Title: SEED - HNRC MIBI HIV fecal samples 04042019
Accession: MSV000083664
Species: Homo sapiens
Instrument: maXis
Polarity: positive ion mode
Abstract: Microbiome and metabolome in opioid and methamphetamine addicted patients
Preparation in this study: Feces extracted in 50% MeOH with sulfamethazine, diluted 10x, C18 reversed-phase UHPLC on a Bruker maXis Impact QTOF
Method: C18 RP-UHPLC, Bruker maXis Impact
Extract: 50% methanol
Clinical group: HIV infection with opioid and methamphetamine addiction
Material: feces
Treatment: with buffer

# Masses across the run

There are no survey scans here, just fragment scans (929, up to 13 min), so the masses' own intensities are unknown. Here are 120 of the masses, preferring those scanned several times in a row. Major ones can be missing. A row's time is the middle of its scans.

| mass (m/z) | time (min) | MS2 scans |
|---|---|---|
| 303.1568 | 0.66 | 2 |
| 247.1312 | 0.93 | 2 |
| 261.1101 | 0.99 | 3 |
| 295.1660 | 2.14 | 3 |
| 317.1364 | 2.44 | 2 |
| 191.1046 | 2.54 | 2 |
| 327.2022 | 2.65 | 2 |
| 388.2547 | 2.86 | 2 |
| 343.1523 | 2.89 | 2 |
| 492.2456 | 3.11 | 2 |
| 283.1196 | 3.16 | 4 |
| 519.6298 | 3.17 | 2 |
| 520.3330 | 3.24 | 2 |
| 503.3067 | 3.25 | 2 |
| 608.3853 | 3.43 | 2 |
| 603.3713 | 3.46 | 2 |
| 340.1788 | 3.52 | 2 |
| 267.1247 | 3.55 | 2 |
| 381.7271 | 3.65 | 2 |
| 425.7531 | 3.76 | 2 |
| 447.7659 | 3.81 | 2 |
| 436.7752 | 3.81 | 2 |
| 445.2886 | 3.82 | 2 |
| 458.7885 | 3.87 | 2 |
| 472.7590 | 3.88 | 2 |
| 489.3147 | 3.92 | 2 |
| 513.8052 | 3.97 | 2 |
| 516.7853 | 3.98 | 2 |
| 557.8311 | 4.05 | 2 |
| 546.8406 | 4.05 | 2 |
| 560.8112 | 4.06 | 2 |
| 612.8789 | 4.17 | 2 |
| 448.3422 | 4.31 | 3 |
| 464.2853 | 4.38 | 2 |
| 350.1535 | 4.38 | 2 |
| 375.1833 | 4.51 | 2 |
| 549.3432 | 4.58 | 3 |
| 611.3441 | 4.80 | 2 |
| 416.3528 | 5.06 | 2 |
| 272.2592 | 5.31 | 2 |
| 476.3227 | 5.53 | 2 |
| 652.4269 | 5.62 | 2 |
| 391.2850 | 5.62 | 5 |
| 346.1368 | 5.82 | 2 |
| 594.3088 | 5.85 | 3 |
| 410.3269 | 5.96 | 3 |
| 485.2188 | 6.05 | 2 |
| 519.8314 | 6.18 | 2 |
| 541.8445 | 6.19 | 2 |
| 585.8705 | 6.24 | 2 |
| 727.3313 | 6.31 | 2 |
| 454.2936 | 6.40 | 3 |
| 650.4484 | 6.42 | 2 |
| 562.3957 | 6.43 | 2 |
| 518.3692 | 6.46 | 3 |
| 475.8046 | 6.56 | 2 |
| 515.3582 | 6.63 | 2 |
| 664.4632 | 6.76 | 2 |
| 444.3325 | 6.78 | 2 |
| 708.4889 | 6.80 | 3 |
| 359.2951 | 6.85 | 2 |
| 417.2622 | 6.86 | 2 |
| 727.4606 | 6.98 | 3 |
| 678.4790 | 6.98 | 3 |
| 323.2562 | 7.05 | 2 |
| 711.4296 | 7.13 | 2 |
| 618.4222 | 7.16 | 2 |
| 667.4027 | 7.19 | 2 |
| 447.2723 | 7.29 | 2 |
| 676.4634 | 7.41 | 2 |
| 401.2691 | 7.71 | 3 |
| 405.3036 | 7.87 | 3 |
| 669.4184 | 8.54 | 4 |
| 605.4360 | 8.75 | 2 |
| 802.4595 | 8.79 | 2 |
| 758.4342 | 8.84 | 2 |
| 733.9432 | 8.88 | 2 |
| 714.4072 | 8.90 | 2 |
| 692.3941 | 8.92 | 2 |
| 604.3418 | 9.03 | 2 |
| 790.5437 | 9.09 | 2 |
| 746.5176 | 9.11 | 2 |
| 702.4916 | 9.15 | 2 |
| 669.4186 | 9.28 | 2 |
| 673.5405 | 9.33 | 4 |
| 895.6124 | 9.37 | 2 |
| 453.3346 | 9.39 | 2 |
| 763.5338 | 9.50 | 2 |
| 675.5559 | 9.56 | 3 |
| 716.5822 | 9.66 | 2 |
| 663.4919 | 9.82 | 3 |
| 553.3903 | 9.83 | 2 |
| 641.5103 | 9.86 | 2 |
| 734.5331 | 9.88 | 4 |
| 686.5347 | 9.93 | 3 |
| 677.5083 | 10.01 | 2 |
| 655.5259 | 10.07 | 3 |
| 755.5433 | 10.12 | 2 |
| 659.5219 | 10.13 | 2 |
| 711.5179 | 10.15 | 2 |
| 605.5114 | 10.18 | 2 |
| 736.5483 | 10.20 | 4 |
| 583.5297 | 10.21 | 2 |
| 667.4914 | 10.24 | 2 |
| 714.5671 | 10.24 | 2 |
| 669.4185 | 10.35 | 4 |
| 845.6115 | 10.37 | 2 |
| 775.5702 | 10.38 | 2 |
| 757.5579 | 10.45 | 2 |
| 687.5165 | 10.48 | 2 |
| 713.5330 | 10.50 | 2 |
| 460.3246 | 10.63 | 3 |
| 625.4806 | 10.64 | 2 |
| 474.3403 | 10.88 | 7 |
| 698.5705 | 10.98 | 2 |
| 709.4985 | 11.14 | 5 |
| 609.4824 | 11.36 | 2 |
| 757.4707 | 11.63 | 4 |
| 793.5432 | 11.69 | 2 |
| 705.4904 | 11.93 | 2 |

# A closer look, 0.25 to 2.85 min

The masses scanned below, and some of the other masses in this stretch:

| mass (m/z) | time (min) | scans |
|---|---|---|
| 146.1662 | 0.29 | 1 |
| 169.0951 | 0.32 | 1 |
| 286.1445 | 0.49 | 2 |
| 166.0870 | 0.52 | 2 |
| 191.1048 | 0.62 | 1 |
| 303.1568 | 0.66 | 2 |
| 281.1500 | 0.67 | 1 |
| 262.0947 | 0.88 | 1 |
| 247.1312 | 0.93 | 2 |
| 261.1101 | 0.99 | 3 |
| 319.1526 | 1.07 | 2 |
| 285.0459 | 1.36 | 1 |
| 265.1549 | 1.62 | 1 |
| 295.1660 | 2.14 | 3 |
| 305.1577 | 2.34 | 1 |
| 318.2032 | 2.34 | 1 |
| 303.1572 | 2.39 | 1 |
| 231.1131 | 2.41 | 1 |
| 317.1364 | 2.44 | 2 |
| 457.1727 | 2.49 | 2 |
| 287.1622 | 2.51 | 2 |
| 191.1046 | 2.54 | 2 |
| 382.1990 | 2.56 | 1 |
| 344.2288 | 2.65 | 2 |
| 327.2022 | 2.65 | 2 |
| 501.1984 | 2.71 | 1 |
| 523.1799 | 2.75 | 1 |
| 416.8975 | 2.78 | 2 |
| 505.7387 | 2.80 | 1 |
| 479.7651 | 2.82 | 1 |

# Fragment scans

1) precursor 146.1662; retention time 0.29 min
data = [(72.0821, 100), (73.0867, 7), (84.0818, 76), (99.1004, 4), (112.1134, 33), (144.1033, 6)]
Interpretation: Ion formula probably C7H20N3+. This scan alone may not settle the call. Some main peaks are unassigned, so the spectrum may be mixed.

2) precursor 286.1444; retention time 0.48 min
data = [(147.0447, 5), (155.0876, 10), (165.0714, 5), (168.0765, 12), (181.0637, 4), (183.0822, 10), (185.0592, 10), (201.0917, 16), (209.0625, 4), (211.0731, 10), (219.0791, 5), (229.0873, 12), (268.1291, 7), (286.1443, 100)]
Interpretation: Ion formula C17H20NO3+; adduct and structure open. This scan alone may not settle the call.

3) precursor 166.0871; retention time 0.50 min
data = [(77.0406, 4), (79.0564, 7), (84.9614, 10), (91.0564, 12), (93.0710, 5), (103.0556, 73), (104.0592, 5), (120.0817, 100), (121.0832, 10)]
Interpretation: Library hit: Phenylalanine; C9H11NO2; [M+H]+; NC(Cc1ccccc1)C(=O)O. Belongs to Organic acids and derivatives > Carboxylic acids and derivatives.
Fragment ions: m/z 93.0710 C7H9+ (piece *Cc1ccccc1); m/z 103.0556 C8H7+; m/z 120.0817 C8H10N+ phenylalanine immonium

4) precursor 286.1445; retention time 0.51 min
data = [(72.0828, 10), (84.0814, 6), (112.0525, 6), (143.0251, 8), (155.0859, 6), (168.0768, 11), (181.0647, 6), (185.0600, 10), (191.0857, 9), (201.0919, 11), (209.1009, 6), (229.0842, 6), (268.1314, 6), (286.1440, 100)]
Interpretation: C17H20NO3+; most likely C17H19NO3 as [M+H]+. No structure assigned. Estimated probability 0.90. Class: Morphinans.
Fragment ions: m/z 84.0814 C5H10N+; m/z 155.0859 C12H11+; m/z 181.0647 C13H9O+; m/z 185.0600 C12H9O2+; m/z 191.0857 C15H11+; m/z 201.0919 C13H13O2+; m/z 286.1440 C17H20NO3+ (precursor)
Ranked candidates for C17H19NO3 [M+H]+: 0.18 CN1CCC23c4c5ccc(O)c4CC1C2C=CC(O)C3O5; 0.07 CN1CCC2Cc3ccc(O)c4c3C13C2C=CC(O)C3O4; 0.06 CN1CCC23c4c5ccc(O)c4OC2C=CC(O)C3C1C5; 0.04 CN1CC23c4c5ccc(O)c4OCC2C(O)C=CC3C1C5; 0.65 none of these

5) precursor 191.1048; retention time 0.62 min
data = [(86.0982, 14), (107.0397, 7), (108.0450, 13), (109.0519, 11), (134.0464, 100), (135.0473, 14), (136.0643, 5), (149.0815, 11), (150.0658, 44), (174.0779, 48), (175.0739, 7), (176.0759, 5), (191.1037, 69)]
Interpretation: C8H11N6+; most likely C8H10N6 as [M+H]+. No structure assigned. Estimated probability 0.97.
Fragment ions: m/z 109.0519 C4H5N4+; m/z 134.0464 C5H4N5+; m/z 174.0779 C8H8N5+; m/z 175.0739 C7H7N6+; m/z 191.1037 C8H11N6+ (precursor)
Ranked candidates for C8H10N6 [M+H]+: 0.28 6-N-cyclopropyl-7H-purine-2,6-diamine, Nc1nc(NC2CC2)c2[nH]cnc2n1; 0.72 none of these

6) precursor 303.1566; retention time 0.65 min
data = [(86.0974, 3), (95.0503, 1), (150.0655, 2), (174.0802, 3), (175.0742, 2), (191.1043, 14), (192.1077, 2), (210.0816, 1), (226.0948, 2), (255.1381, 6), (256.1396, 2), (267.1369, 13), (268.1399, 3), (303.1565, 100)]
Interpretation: C14H19N6O2+; most likely C14H18N6O2 as [M+H]+. No structure assigned. Estimated probability 0.90.
Fragment ions: m/z 86.0974 C5H12N+; m/z 95.0503 C6H7O+; m/z 174.0802 C10H10N2O+•; m/z 175.0742 C7H7N6+; m/z 191.1043 C8H11N6+; m/z 255.1381 C13H15N6+; m/z 267.1369 C14H15N6+; m/z 303.1565 C14H19N6O2+ (precursor)
Ranked candidates for C14H18N6O2 [M+H]+: 0.31 Nc1nc(NC2CC2)c2ncn(C=C3CC3(CO)CO)c2n1; 0.05 C=CCNc1nc(N)nc2c1ncn2C=C1CC1(CO)CO; 0.64 none of these

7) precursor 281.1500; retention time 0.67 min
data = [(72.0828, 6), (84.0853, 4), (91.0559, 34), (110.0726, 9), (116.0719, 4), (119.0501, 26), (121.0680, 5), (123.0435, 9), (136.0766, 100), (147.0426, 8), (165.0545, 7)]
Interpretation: Tentatively Tyrosyl-Valine, CC(C)C(NC(=O)C(N)Cc1ccc(O)cc1)C(=O)O or a related isomer (C14H20N2O4, [M+H]+). Estimated probability 0.50. Class: Carboxylic acids and derivatives. This scan alone may not settle the call.
Fragment ions: m/z 116.0719 C5H10NO2+; m/z 119.0501 C8H7O+; m/z 136.0766 C8H10NO+

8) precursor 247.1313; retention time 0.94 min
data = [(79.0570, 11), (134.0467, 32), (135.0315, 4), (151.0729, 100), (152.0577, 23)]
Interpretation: Tentatively Nc1nc(N)c2ncn(C3C=CC(CO)C3)c2n1 (C11H14N6O, [M+H]+). Estimated probability 0.61.
Fragment ions: m/z 134.0467 C5H4N5+; m/z 135.0315 C5H3N4O+; m/z 152.0577 C5H6N5O+
Ranked candidates for C11H14N6O [M+H]+: 0.61 Nc1nc(N)c2ncn(C3C=CC(CO)C3)c2n1; 0.05 C=C1C(CO)C1Cn1cnc2c(N)nc(N)nc21; 0.03 cyclopent-2-en-1-yl-(2,6-diaminopurin-9-yl)methanol, Nc1nc(N)c2ncn(C(O)C3C=CCC3)c2n1; 0.31 none of these

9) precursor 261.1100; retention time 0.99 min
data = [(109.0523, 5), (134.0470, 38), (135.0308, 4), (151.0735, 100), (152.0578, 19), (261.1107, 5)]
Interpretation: C11H13N6O2+; most likely C11H12N6O2 as [M+H]+. No structure assigned. Estimated probability 0.78.
Fragment ions: m/z 109.0523 C4H5N4+; m/z 134.0470 C5H4N5+; m/z 135.0308 C5H3N4O+; m/z 152.0578 C5H6N5O+; m/z 261.1107 C11H13N6O2+ (precursor)
Ranked candidates for C11H12N6O2 [M+H]+: 0.19 Nc1nc(N)c2ncn(C3C=CC(C(=O)O)C3)c2n1 (in silico); 0.81 none of these

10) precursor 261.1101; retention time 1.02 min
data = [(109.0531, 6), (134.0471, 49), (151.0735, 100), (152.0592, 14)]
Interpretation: C11H13N6O2+; most likely C11H12N6O2 as [M+H]+. No structure assigned. Estimated probability 0.78.
Fragment ions: m/z 134.0471 C5H4N5+; m/z 152.0592 C7H8N2O2+•
Ranked candidates for C11H12N6O2 [M+H]+: 0.19 Nc1nc(N)c2ncn(C3C=CC(C(=O)O)C3)c2n1 (in silico); 0.81 none of these

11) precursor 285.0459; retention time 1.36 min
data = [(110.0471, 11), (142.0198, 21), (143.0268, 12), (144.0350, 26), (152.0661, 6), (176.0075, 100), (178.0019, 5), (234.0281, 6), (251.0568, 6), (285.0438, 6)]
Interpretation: Tentatively Nc1nc(N)nc(SSc2nc(N)nc(N)n2)n1 (C6H8N10S2, [M+H]+). Estimated probability 0.60.
Ranked candidates for C6H8N10S2 [M+H]+: 0.60 Nc1nc(N)nc(SSc2nc(N)nc(N)n2)n1; 0.04 Nc1nc(N=CSSC=Nc2n[nH]c(N)n2)n[nH]1 (in silico); 0.36 none of these

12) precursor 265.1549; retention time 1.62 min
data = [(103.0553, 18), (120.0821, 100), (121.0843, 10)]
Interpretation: Tentatively Phenylalanylvaline, CC(C)C(NC(=O)C(N)Cc1ccccc1)C(=O)O or a related isomer (C14H20N2O3, [M+H]+). Estimated probability 0.67. Class: Carboxylic acids and derivatives.
Fragment ions: m/z 103.0553 C8H7+; m/z 120.0821 C8H10N+

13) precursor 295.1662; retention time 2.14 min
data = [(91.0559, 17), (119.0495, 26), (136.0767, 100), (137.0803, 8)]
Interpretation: Neutral formula C15H22N2O4 ([M+H]+); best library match H-Tyr-Leu-OH, SMILES CC(C)CC(NC(=O)C(N)Cc1ccc(O)cc1)C(=O)O. The spectrum does not separate it from H-Tyr-Ile-OH (CCC(C)C(NC(=O)C(N)Cc1ccc(O)cc1)C(=O)O). Compound class: Organic acids and derivatives > Carboxylic acids and derivatives.
Fragment ions: m/z 119.0495 C8H7O+; m/z 136.0767 C8H10NO+

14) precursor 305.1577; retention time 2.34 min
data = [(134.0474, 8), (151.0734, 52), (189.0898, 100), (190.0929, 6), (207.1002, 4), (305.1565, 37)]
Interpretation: [M+Na]+ of C12H26O7, probably Hexaethylene glycol, OCCOCCOCCOCCOCCOCCO. Another ion of the same compound would help confirm this. Estimated probability 0.71.

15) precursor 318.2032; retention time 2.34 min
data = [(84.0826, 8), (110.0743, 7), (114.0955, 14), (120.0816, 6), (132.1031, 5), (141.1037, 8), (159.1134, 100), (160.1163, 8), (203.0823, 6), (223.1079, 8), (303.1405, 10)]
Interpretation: C14H28N3O5+; most likely C14H27N3O5 as [M+H]+. No structure assigned. This scan alone may not settle the call. Estimated probability 0.91.
Fragment ions: m/z 120.0816 C8H10N+; m/z 132.1031 C6H14NO2+; m/z 141.1037 C7H13N2O+; m/z 159.1134 C7H15N2O2+; m/z 223.1079 C11H15N2O3+
Ranked candidates for C14H27N3O5 [M+H]+: 0.07 Ser-Val-Leu, CC(C)CC(NC(=O)C(NC(=O)C(N)CO)C(C)C)C(=O)O; 0.05 Ser-Val-Ile, CCC(C)C(NC(=O)C(NC(=O)C(N)CO)C(C)C)C(=O)O; 0.03 Ser-Leu-Val, CC(C)CC(NC(=O)C(N)CO)C(=O)NC(C(=O)O)C(C)C; 0.85 none of these

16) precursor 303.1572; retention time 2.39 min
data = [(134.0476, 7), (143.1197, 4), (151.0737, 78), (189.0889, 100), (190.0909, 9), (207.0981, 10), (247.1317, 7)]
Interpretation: C14H19N6O2+; most likely C14H18N6O2 as [M+H]+. No structure assigned. Estimated probability 0.80. Class: Nucleoside and nucleotide analogues.
Fragment ions: m/z 134.0476 C5H4N5+; m/z 189.0889 C8H9N6+; m/z 247.1317 C11H15N6O+

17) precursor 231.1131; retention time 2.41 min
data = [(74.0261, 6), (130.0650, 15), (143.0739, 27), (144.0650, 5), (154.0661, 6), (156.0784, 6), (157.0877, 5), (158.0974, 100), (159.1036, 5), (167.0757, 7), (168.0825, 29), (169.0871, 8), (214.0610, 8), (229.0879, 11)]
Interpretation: [M+H]+ of Tetrahydroharman-3-carboxylic acid (C13H14N2O2); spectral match. CC1NC(C(=O)O)Cc2c1[nH]c1ccccc21. Class: Alkaloids and derivatives / Harmala alkaloids.
Fragment ions: m/z 130.0650 C9H8N+ indolylmethyl (quinolinium); m/z 143.0739 C10H9N+•; m/z 154.0661 C11H8N+; m/z 158.0974 C11H12N+; m/z 168.0825 C12H10N+

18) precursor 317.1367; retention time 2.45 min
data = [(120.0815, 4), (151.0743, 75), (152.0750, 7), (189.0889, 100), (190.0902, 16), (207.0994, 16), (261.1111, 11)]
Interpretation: Unknown.

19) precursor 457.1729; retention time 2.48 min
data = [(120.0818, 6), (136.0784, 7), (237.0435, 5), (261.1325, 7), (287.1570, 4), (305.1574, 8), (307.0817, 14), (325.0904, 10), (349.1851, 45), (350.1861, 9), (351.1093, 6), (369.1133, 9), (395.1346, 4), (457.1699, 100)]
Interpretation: Fragments with one fitting formula: 120.0818 C8H10N+.

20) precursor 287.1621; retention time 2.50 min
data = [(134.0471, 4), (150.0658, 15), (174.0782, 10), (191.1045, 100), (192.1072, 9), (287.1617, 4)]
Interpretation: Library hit: abacavir; C14H18N6O; [M+H]+; Nc1nc(NC2CC2)c2ncn(C3C=CC(CO)C3)c2n1. Compound class: Nucleosides, nucleotides, and analogues > Nucleoside and nucleotide analogues.
Fragment ions: m/z 134.0471 C5H4N5+; m/z 174.0782 C8H8N5+; m/z 191.1045 C8H11N6+ (piece *n1cnc2c(NC3CC3)nc(N)nc21); m/z 287.1617 C14H19N6O+ (precursor)

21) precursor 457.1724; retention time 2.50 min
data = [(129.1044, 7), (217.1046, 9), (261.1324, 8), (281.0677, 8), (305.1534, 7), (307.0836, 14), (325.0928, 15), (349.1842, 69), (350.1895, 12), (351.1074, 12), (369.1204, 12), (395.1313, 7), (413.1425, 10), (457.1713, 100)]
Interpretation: [M+Na]+ of C16H34O11S, probably O=S(=O)(O)CCOCCOCCOCCOCCOCCOCCOCCO. Estimated probability 0.75.
Fragment ions: m/z 261.1324 C10H22NaO6+; m/z 281.0677 C8H18NaO7S+; m/z 307.0836 C10H20NaO7S+; m/z 349.1842 C14H30NaO8+; m/z 369.1204 C12H26NaO9S+; m/z 457.1713 C16H34NaO11S+ (precursor)
Ranked candidates for C16H34O11S [M+Na]+: 0.75 O=S(=O)(O)CCOCCOCCOCCOCCOCCOCCOCCO; 0.25 none of these

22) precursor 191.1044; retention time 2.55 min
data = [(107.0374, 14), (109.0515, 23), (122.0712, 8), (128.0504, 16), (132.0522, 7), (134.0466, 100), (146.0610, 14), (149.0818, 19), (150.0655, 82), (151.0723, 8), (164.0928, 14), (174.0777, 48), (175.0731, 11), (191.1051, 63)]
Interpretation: C8H11N6+; most likely C8H10N6 as [M+H]+. No structure assigned. Estimated probability 0.99.
Fragment ions: m/z 109.0515 C4H5N4+; m/z 122.0712 C6H8N3+; m/z 134.0466 C5H4N5+; m/z 174.0777 C8H8N5+; m/z 175.0731 C7H7N6+; m/z 191.1051 C8H11N6+ (precursor)
Ranked candidates for C8H10N6 [M+H]+: 0.47 6-N-cyclopropyl-7H-purine-2,6-diamine, Nc1nc(NC2CC2)c2[nH]cnc2n1; 0.53 none of these

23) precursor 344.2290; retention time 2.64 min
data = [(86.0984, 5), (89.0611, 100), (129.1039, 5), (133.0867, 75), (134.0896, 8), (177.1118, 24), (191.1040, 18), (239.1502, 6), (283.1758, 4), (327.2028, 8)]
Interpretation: Ion formula probably C14H34NO8+. Another ion of the same compound would help confirm this. Estimated probability 0.88.
Fragment ions: m/z 89.0611 C4H9O2+; m/z 239.1502 C10H23O6+; m/z 283.1758 C12H27O7+; m/z 327.2028 C14H31O8+

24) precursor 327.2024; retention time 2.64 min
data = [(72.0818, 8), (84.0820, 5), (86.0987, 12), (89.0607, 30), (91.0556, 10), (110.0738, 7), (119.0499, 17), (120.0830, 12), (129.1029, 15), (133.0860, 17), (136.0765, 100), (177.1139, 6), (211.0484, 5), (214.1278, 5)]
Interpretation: Tentative formulas, best first: C15H27N4O4+ 0.36. Fragments with one fitting formula: 91.0556 C7H7+, 89.0607 C4H9O2+, 84.0820 C5H10N+, 72.0818 C4H10N+. Often a marker: 89.0607 (polyethylene glycol unit); isomers are possible.

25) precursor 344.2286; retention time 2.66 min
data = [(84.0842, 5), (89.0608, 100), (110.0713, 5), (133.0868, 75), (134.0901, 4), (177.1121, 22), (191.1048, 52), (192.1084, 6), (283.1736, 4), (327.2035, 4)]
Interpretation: C14H30O8, seen as [M+NH4]+; assigned to heptaethylene glycol, OCCOCCOCCOCCOCCOCCOCCO. Estimated probability 0.91. Class: Organooxygen compounds.
Fragment ions: m/z 89.0608 C4H9O2+ (piece *CCOCCO); m/z 177.1121 C8H17O4+ (piece *CCOCCOCCOCCO); m/z 327.2035 C14H31O8+
Ranked candidates for C14H30O8 [M+NH4]+: 0.91 heptaethylene glycol, OCCOCCOCCOCCOCCOCCOCCO; 0.09 none of these

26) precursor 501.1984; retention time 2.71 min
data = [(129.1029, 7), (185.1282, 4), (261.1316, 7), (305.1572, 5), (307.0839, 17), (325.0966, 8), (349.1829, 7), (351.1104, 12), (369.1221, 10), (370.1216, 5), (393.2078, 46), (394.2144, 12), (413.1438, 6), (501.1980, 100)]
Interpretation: Unassigned.

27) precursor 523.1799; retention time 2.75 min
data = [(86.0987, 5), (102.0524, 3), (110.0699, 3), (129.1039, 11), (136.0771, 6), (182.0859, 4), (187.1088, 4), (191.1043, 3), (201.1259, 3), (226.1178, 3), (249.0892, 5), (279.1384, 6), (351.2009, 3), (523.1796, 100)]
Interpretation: Fragments with one fitting formula: 136.0771 C8H10NO+, 129.1039 C6H13N2O+. Often a marker: 136.0771 (tyrosine immonium); isomers are possible.

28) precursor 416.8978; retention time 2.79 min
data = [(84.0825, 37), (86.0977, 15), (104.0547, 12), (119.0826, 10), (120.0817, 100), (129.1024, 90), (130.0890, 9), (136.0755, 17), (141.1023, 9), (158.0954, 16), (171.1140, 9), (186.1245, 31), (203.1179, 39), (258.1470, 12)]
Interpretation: Fragments with one fitting formula: 120.0817 C8H10N+, 86.0977 C5H12N+. Often a marker: 120.0817 (phenylalanine immonium), 86.0977 (leucine or isoleucine immonium); isomers are possible.

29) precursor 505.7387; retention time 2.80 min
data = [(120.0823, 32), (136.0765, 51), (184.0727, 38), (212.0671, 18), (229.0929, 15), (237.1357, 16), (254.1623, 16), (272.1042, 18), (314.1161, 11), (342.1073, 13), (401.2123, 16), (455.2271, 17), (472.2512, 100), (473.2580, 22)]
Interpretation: Fragments with one fitting formula: 120.0823 C8H10N+. Often a marker: 120.0823 (phenylalanine immonium); isomers are possible.

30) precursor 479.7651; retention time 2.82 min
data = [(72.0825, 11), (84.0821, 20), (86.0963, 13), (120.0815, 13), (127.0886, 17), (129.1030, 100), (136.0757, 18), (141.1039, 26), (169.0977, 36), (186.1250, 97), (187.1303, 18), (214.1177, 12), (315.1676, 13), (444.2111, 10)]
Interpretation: Fragments with one fitting formula: 141.1039 C7H13N2O+, 120.0815 C8H10N+, 86.0963 C5H12N+, 84.0821 C5H10N+. Often a marker: 84.0821 (lysine or pipecolate immonium); isomers are possible.

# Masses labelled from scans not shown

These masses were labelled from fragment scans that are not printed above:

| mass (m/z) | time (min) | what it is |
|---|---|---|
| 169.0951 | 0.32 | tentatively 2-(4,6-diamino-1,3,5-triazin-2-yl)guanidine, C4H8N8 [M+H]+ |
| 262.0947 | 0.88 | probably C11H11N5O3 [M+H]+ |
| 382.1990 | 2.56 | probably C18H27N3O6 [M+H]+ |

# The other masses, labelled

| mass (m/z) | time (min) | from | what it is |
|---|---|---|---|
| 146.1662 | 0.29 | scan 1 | tentatively C7H20N3+ (the spectrum may be mixed) |
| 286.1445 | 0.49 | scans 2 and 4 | probably C17H19NO3 [M+H]+ |
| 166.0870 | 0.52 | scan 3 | putatively Phenylalanine, C9H11NO2 [M+H]+ |
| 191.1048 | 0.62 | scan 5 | probably C8H10N6 [M+H]+ |
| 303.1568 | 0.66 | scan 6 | probably C14H18N6O2 [M+H]+ |
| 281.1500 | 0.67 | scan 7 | tentatively Tyrosyl-Valine or an isomer, C14H20N2O4 [M+H]+ |
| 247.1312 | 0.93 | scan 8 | tentatively Nc1nc(N)c2ncn(C3C=CC(CO)C3)c2n1, C11H14N6O [M+H]+ |
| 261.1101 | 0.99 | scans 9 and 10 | probably C11H12N6O2 [M+H]+ |
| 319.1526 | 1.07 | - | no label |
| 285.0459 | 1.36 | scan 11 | tentatively Nc1nc(N)nc(SSc2nc(N)nc(N)n2)n1, C6H8N10S2 [M+H]+ |
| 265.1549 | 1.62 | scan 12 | tentatively Phenylalanylvaline or an isomer, C14H20N2O3 [M+H]+ |
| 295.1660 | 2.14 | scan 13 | putatively H-Tyr-Leu-OH or an isomer, C15H22N2O4 [M+H]+ |
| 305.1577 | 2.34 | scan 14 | likely Hexaethylene glycol, C12H26O7 [M+Na]+, usually a lab contaminant |
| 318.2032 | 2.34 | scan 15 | probably C14H27N3O5 [M+H]+ |
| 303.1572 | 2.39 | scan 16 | probably C14H18N6O2 [M+H]+ |
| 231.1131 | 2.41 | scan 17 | putatively Tetrahydroharman-3-carboxylic acid, C13H14N2O2 [M+H]+ |
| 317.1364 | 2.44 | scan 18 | no label |
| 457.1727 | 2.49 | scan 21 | likely O=S(=O)(O)CCOCCOCCOCCOCCOCCOCCOCCO, C16H34O11S [M+Na]+, usually a lab contaminant |
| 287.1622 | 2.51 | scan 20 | putatively abacavir, C14H18N6O [M+H]+ |
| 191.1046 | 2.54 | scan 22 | probably C8H10N6 [M+H]+ |
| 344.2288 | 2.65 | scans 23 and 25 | heptaethylene glycol, C14H30O8 [M+NH4]+, usually a lab contaminant |
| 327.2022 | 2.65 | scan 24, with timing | probably [M+H]+ of the molecule that gives 344.2288 (heptaethylene glycol), usually a lab contaminant |
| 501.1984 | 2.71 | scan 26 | no label |
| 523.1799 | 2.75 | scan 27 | no label |
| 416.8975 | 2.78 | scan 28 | no label |
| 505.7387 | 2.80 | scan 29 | no label |
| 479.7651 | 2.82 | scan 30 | no label |

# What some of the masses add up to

- At 2.65 min, 2 masses probably come from one molecule, heptaethylene glycol (C14H30O8), usually a lab contaminant: 344.2288 [M+NH4]+ and 327.2022 [M+H]+.